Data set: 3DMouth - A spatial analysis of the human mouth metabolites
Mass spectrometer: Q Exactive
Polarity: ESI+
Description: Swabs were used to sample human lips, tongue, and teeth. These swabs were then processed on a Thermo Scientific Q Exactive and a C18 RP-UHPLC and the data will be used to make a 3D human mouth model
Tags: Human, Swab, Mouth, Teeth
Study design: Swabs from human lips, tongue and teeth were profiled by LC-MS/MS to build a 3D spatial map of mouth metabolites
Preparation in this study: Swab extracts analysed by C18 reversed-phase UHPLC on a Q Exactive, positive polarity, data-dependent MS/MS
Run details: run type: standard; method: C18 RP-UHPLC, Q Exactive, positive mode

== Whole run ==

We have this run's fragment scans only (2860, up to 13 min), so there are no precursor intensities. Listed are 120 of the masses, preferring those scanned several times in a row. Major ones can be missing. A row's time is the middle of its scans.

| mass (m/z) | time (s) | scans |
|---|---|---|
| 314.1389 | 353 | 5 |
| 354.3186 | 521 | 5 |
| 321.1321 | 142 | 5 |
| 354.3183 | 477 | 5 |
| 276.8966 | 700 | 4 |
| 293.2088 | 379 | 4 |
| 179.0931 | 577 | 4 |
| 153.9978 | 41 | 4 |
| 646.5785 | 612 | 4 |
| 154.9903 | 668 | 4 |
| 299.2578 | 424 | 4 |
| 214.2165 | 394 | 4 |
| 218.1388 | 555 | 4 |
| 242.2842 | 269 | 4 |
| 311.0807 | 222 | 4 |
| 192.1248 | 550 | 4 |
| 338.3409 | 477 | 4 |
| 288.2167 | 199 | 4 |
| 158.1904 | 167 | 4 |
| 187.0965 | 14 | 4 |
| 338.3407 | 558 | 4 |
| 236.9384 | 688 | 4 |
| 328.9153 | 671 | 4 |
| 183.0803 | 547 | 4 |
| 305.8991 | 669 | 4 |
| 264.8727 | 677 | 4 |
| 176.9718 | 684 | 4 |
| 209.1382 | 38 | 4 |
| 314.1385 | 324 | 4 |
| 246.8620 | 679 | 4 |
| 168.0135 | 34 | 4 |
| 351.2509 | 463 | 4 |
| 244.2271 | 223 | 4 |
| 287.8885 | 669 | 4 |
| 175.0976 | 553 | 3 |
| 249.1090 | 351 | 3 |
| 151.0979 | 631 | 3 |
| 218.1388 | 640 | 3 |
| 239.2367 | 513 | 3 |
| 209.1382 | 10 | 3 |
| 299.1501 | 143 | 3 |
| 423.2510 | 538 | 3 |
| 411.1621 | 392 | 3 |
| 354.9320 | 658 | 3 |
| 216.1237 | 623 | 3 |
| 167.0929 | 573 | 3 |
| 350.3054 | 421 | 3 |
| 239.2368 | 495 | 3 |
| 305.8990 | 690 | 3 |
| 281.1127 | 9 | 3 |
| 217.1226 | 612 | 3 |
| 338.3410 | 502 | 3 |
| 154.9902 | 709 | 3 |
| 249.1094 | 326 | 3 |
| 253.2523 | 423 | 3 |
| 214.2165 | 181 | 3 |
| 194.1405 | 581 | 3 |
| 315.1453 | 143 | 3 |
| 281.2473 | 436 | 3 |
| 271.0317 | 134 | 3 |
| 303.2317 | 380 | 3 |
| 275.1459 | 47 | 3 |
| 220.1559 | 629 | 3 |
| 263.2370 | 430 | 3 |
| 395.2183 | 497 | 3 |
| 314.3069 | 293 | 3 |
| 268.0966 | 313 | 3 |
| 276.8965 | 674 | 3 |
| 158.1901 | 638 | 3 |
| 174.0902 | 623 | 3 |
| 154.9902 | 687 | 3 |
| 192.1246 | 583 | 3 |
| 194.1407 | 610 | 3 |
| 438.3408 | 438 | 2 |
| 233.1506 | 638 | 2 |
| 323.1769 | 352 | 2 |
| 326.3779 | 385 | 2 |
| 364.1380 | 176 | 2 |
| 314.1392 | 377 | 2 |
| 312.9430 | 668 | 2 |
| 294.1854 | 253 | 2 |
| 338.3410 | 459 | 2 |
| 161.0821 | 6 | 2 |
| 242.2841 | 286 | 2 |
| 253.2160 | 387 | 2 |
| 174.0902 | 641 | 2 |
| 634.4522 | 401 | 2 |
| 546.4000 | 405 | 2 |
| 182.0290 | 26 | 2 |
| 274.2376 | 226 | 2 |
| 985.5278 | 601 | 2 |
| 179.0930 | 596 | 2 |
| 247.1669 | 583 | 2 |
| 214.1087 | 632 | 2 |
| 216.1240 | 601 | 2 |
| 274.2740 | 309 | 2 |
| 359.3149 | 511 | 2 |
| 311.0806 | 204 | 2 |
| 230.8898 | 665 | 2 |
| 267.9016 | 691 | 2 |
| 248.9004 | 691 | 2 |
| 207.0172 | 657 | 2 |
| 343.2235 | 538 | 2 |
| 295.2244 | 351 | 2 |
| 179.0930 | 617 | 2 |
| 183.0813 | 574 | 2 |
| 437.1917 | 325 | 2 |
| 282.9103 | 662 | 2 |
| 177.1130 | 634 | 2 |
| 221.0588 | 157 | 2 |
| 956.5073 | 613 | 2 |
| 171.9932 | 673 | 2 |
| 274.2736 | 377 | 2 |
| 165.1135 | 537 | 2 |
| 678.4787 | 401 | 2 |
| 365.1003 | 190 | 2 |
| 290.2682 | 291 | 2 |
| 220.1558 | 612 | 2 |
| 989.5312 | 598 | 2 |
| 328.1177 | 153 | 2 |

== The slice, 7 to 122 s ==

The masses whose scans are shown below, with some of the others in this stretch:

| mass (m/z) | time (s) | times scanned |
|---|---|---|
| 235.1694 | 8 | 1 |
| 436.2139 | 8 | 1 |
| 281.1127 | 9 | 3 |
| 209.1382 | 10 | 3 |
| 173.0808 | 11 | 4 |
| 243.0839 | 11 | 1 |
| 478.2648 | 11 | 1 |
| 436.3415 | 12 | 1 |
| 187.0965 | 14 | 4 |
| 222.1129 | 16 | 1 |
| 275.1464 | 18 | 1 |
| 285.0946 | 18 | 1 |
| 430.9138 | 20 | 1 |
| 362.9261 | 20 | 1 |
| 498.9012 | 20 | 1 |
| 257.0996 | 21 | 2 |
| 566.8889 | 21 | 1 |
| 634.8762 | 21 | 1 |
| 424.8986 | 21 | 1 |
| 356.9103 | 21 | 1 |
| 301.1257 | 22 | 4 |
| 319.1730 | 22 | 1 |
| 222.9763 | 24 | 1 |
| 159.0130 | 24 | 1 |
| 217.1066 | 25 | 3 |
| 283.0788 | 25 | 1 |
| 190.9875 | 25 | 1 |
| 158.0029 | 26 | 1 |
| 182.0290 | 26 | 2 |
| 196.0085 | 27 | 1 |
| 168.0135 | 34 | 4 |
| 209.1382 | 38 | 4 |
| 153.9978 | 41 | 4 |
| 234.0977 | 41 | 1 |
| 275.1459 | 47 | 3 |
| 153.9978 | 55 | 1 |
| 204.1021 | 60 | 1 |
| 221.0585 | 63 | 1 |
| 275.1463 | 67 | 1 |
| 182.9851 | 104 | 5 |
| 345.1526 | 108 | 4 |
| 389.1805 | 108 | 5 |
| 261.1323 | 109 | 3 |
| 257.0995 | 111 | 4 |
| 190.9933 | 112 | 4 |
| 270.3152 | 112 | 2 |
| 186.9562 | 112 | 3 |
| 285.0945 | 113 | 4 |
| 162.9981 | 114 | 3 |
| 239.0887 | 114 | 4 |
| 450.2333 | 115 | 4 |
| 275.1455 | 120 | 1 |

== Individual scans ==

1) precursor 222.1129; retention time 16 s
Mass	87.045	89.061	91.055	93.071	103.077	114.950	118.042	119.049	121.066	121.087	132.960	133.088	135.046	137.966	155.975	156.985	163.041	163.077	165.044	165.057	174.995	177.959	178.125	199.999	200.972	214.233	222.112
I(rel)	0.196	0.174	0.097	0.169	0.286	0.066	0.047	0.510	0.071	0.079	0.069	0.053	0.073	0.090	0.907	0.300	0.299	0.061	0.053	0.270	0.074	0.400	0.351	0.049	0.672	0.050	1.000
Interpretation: The ion is C12H16NO3+. This scan alone may not settle the call.

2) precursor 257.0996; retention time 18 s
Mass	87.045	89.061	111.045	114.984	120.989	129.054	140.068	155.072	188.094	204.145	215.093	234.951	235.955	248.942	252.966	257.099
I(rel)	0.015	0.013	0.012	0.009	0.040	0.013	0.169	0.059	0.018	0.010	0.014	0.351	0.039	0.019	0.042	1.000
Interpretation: The ion is C10H18NaO6+. Another ion of the same compound would help confirm this.

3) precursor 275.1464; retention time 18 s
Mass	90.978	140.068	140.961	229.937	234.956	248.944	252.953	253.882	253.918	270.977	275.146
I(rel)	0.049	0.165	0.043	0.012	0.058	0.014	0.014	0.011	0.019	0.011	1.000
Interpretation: Likely inorganic or metal-containing ion. This scan alone may not settle the call. Confidence 0.78.

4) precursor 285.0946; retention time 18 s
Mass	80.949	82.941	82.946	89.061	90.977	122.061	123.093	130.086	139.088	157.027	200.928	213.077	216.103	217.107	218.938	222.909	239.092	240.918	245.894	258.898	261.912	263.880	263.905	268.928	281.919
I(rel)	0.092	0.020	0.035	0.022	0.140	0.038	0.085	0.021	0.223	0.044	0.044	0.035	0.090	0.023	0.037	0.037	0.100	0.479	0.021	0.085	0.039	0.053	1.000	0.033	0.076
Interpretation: By mass alone: 139.088 C7H11N2O+, 123.093 C7H11N2+. Formula: undetermined. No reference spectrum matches.

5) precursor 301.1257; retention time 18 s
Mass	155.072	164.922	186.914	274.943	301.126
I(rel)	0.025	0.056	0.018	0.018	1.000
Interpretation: Ion formula probably C12H22NaO7+. This scan alone may not settle the call.

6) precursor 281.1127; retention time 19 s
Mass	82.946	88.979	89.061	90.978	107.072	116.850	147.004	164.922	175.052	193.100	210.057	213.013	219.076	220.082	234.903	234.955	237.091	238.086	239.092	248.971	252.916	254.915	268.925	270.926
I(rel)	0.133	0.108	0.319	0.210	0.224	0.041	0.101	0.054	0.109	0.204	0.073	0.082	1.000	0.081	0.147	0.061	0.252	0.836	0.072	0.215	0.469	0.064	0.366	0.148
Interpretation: Ion formula probably C13H17N2O5+. This scan alone may not settle the call. Confidence 0.72.
Peak formulas, by exact mass:
219.076 C11H11N2O3+
210.057 C13H8NO2+
175.052 C9H7N2O2+
147.004 C3H3N2O5+
107.072 C4H11O3+
89.061 C4H9O2+
Chance of each structure for C13H18N2O6 [M+H-H2O]+:
16% Cc1ccc(NC(=O)OCCO)cc1NC(=O)OCCO
84% not listed

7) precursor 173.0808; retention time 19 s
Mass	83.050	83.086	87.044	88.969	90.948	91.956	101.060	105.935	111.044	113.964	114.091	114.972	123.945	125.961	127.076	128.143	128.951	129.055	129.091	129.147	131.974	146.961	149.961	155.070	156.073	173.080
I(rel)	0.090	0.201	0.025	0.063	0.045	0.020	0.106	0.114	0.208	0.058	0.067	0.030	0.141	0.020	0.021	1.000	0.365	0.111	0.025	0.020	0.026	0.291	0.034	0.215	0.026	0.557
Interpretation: Ion C8H13O4+, likely [M+H]+ of C8H12O4; structure open. Some main peaks are unassigned, so the spectrum may be mixed.

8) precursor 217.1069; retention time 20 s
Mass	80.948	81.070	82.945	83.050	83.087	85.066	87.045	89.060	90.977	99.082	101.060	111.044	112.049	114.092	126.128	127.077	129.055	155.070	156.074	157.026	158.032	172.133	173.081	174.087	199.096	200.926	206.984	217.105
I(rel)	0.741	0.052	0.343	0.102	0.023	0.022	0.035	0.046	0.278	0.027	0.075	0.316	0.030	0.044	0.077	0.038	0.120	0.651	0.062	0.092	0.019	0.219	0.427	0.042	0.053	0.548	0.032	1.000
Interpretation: By mass alone: 127.077 C7H11O2+, 89.060 C4H9O2+, 81.070 C6H9+. Formula: undetermined. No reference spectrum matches.

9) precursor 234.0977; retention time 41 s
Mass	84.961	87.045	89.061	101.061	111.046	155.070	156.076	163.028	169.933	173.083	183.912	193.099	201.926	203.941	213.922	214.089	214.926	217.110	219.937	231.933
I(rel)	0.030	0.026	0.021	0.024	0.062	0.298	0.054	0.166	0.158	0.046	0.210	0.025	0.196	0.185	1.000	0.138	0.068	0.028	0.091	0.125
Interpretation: Ion formula probably C9H16NO6+. The call may need more than this one scan. Some main peaks are unassigned, so the spectrum may be mixed.

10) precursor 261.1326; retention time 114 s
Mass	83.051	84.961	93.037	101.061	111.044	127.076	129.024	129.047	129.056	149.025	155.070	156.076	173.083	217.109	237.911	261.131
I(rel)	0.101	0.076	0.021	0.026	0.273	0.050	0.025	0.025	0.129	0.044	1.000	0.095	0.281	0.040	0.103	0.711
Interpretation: Probably not a sample metabolite as such: magnesium adduct ion, MgC12H19N3O2+. Confidence 0.65.

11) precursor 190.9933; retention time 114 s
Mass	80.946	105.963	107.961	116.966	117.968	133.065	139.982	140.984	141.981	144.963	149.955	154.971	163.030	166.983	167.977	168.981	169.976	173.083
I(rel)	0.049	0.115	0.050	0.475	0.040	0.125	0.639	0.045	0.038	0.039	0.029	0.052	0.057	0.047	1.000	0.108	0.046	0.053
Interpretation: Likely inorganic or metal-containing ion. Confidence 0.80.

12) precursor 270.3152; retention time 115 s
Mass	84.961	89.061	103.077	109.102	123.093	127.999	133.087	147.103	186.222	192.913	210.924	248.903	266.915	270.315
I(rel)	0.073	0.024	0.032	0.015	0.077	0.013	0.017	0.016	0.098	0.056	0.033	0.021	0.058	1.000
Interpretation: Ion formula probably C18H40N+. This scan alone may not settle the call.

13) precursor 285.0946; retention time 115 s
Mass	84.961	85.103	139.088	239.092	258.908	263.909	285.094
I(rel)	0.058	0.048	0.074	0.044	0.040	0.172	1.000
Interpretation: Ion formula probably C11H18NaO7+. Another ion of the same compound would help confirm this.

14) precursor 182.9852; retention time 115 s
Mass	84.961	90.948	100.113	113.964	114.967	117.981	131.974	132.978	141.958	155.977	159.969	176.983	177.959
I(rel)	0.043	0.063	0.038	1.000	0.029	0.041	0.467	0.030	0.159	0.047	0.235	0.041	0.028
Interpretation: Likely inorganic or metal-containing ion. Confidence 0.80.

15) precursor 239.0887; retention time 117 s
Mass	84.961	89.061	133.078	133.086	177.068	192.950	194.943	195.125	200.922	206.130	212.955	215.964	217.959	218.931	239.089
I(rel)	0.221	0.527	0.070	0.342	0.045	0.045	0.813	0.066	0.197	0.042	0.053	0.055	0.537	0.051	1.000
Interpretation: Ion formula probably C10H16NaO5+. Another ion of the same compound would help confirm this.

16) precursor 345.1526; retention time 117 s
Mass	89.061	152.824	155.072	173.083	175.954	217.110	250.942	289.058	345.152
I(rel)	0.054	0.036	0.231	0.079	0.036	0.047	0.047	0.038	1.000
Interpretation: [M+Na]+ of C14H26O8; best candidate, uncertain: bis[2-(2-hydroxyethoxy)ethyl] hexanedioate, O=C(CCCCC(=O)OCCOCCO)OCCOCCO. Another ion of the same compound would help confirm this. Confidence 0.56.
Peak formulas, by exact mass:
345.152 C14H26NaO8+ precursor
217.110 C10H17O5+
173.083 C8H13O4+
155.072 C8H11O3+
89.061 C4H9O2+

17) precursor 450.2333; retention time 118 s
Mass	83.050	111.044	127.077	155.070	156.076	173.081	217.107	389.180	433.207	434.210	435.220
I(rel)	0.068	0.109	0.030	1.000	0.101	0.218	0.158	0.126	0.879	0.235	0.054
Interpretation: [M+NH4]+ of C20H32O10, probably 1,4,7,14,17,20-hexaoxacyclohexacosane-8,13,21,26-tetrone, O=C1CCCCC(=O)OCCOCCOC(=O)CCCCC(=O)OCCOCCO1. Confidence 0.74. Class: Carboxylic acids and derivatives.
Peak formulas, by exact mass:
433.207 C20H33O10+
389.180 C18H29O9+
217.107 C10H17O5+
173.081 C8H13O4+
155.070 C8H11O3+
111.044 C6H7O2+
83.050 C5H7O+
Chance of each structure for C20H32O10 [M+NH4]+:
74% 1,4,7,14,17,20-hexaoxacyclohexacosane-8,13,21,26-tetrone, O=C1CCCCC(=O)OCCOCCOC(=O)CCCCC(=O)OCCOCCO1
26% not listed

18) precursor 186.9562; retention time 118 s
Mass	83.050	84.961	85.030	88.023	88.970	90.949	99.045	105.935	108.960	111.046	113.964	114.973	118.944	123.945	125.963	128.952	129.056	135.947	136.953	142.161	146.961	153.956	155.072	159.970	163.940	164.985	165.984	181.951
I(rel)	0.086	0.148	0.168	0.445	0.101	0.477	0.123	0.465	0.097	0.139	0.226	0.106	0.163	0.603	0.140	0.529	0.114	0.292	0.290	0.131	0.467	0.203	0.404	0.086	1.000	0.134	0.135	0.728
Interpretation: Likely inorganic or metal-containing ion. Confidence 0.80.

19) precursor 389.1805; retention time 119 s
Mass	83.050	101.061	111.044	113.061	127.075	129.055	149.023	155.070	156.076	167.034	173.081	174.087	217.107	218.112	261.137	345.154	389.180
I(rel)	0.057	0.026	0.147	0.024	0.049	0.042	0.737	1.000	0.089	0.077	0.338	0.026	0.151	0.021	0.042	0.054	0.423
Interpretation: [M+H]+ of C18H28O9; best candidate, uncertain: 1,4,7,14,17-pentaoxacyclotricosane-8,13,18,23-tetrone, O=C1CCCCC(=O)OCCOC(=O)CCCCC(=O)OCCOCCO1. Confidence 0.65.
Peak formulas, by exact mass:
389.180 C18H29O9+ precursor
345.154 C16H25O8+
217.107 C10H17O5+
173.081 C8H13O4+
167.034 C8H7O4+
155.070 C8H11O3+
149.023 C8H5O3+
129.055 C6H9O3+
127.075 C7H11O2+
111.044 C6H7O2+
83.050 C5H7O+
Chance of each structure for C18H28O9 [M+H]+:
65% 1,4,7,14,17-pentaoxacyclotricosane-8,13,18,23-tetrone, O=C1CCCCC(=O)OCCOC(=O)CCCCC(=O)OCCOCCO1
35% not listed

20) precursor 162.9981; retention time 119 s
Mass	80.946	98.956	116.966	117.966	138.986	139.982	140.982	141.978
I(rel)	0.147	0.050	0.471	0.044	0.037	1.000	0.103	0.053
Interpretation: Likely inorganic or metal-containing ion. Confidence 0.80.

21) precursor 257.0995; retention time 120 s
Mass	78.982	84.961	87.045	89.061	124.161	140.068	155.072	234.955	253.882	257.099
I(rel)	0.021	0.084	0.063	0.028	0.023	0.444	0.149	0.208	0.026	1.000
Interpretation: Ion formula probably C10H18NaO6+. Another ion of the same compound would help confirm this.

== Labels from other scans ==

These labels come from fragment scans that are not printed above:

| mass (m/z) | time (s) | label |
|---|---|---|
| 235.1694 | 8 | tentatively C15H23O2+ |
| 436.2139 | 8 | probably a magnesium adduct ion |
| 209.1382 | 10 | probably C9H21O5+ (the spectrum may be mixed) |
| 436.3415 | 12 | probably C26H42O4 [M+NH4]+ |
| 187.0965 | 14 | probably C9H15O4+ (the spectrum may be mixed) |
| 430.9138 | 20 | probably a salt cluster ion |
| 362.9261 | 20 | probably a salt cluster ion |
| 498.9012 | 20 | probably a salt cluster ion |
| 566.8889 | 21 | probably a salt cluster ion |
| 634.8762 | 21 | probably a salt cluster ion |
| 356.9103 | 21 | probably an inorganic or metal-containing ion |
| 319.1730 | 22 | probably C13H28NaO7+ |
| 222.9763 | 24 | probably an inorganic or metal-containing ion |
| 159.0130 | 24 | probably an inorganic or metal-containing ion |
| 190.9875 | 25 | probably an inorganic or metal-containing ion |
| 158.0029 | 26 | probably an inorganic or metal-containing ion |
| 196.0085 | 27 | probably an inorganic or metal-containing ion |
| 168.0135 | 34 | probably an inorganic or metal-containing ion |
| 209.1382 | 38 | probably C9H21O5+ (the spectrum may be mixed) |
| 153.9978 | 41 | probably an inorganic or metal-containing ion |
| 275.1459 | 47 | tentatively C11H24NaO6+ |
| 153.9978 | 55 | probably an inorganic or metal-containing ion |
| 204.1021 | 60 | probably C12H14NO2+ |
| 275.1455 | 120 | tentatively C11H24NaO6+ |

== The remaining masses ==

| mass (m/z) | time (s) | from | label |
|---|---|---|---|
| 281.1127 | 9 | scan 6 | tentatively C13H17N2O5+ |
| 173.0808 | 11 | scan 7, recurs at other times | probably C8H12O4 [M+H]+ (the spectrum may be mixed) (perhaps background, or a peak's tail) |
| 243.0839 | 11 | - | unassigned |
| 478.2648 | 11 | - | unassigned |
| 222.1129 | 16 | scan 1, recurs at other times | probably C12H16NO3+ (perhaps background, or a peak's tail) |
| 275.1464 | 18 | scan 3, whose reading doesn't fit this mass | unassigned |
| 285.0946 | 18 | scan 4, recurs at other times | unassigned (perhaps background, or a peak's tail) |
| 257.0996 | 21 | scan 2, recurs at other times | probably C10H18NaO6+ (perhaps background, or a peak's tail) |
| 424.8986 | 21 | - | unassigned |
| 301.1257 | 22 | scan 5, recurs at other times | tentatively C12H22NaO7+ (perhaps background, or a peak's tail) |
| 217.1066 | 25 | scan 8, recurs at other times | unassigned (perhaps background, or a peak's tail) |
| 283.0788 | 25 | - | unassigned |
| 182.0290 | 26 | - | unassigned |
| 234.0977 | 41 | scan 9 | tentatively C9H16NO6+ (the spectrum may be mixed) |
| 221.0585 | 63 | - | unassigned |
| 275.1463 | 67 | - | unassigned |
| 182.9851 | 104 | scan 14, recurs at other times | probably an inorganic or metal-containing ion (perhaps background, or a peak's tail) |
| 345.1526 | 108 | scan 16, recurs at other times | tentatively bis[2-(2-hydroxyethoxy)ethyl] hexanedioate, C14H26O8 [M+Na]+, usually a lab contaminant (perhaps background, or a peak's tail) |
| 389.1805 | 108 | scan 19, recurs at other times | tentatively 1,4,7,14,17-pentaoxacyclotricosane-8,13,18,23-tetrone, C18H28O9 [M+H]+, usually a lab contaminant (perhaps background, or a peak's tail) |
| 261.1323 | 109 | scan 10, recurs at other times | probably a magnesium adduct ion (perhaps background, or a peak's tail) |
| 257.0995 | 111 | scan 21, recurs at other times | tentatively C10H18NaO6+ (perhaps background, or a peak's tail) |
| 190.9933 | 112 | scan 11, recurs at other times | probably an inorganic or metal-containing ion (perhaps background, or a peak's tail) |
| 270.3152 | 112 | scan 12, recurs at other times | tentatively C18H40N+ (perhaps background, or a peak's tail) |
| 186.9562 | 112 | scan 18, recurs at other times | probably an inorganic or metal-containing ion (perhaps background, or a peak's tail) |
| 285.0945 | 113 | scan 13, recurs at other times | tentatively C11H18NaO7+ (perhaps background, or a peak's tail) |
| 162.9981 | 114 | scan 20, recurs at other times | probably an inorganic or metal-containing ion (perhaps background, or a peak's tail) |
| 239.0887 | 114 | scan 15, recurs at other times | tentatively C10H16NaO5+ (perhaps background, or a peak's tail) |
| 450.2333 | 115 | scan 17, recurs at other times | likely 1,4,7,14,17,20-hexaoxacyclohexacosane-8,13,21,26-tetrone, C20H32O10 [M+NH4]+, usually a lab contaminant (perhaps background, or a peak's tail) |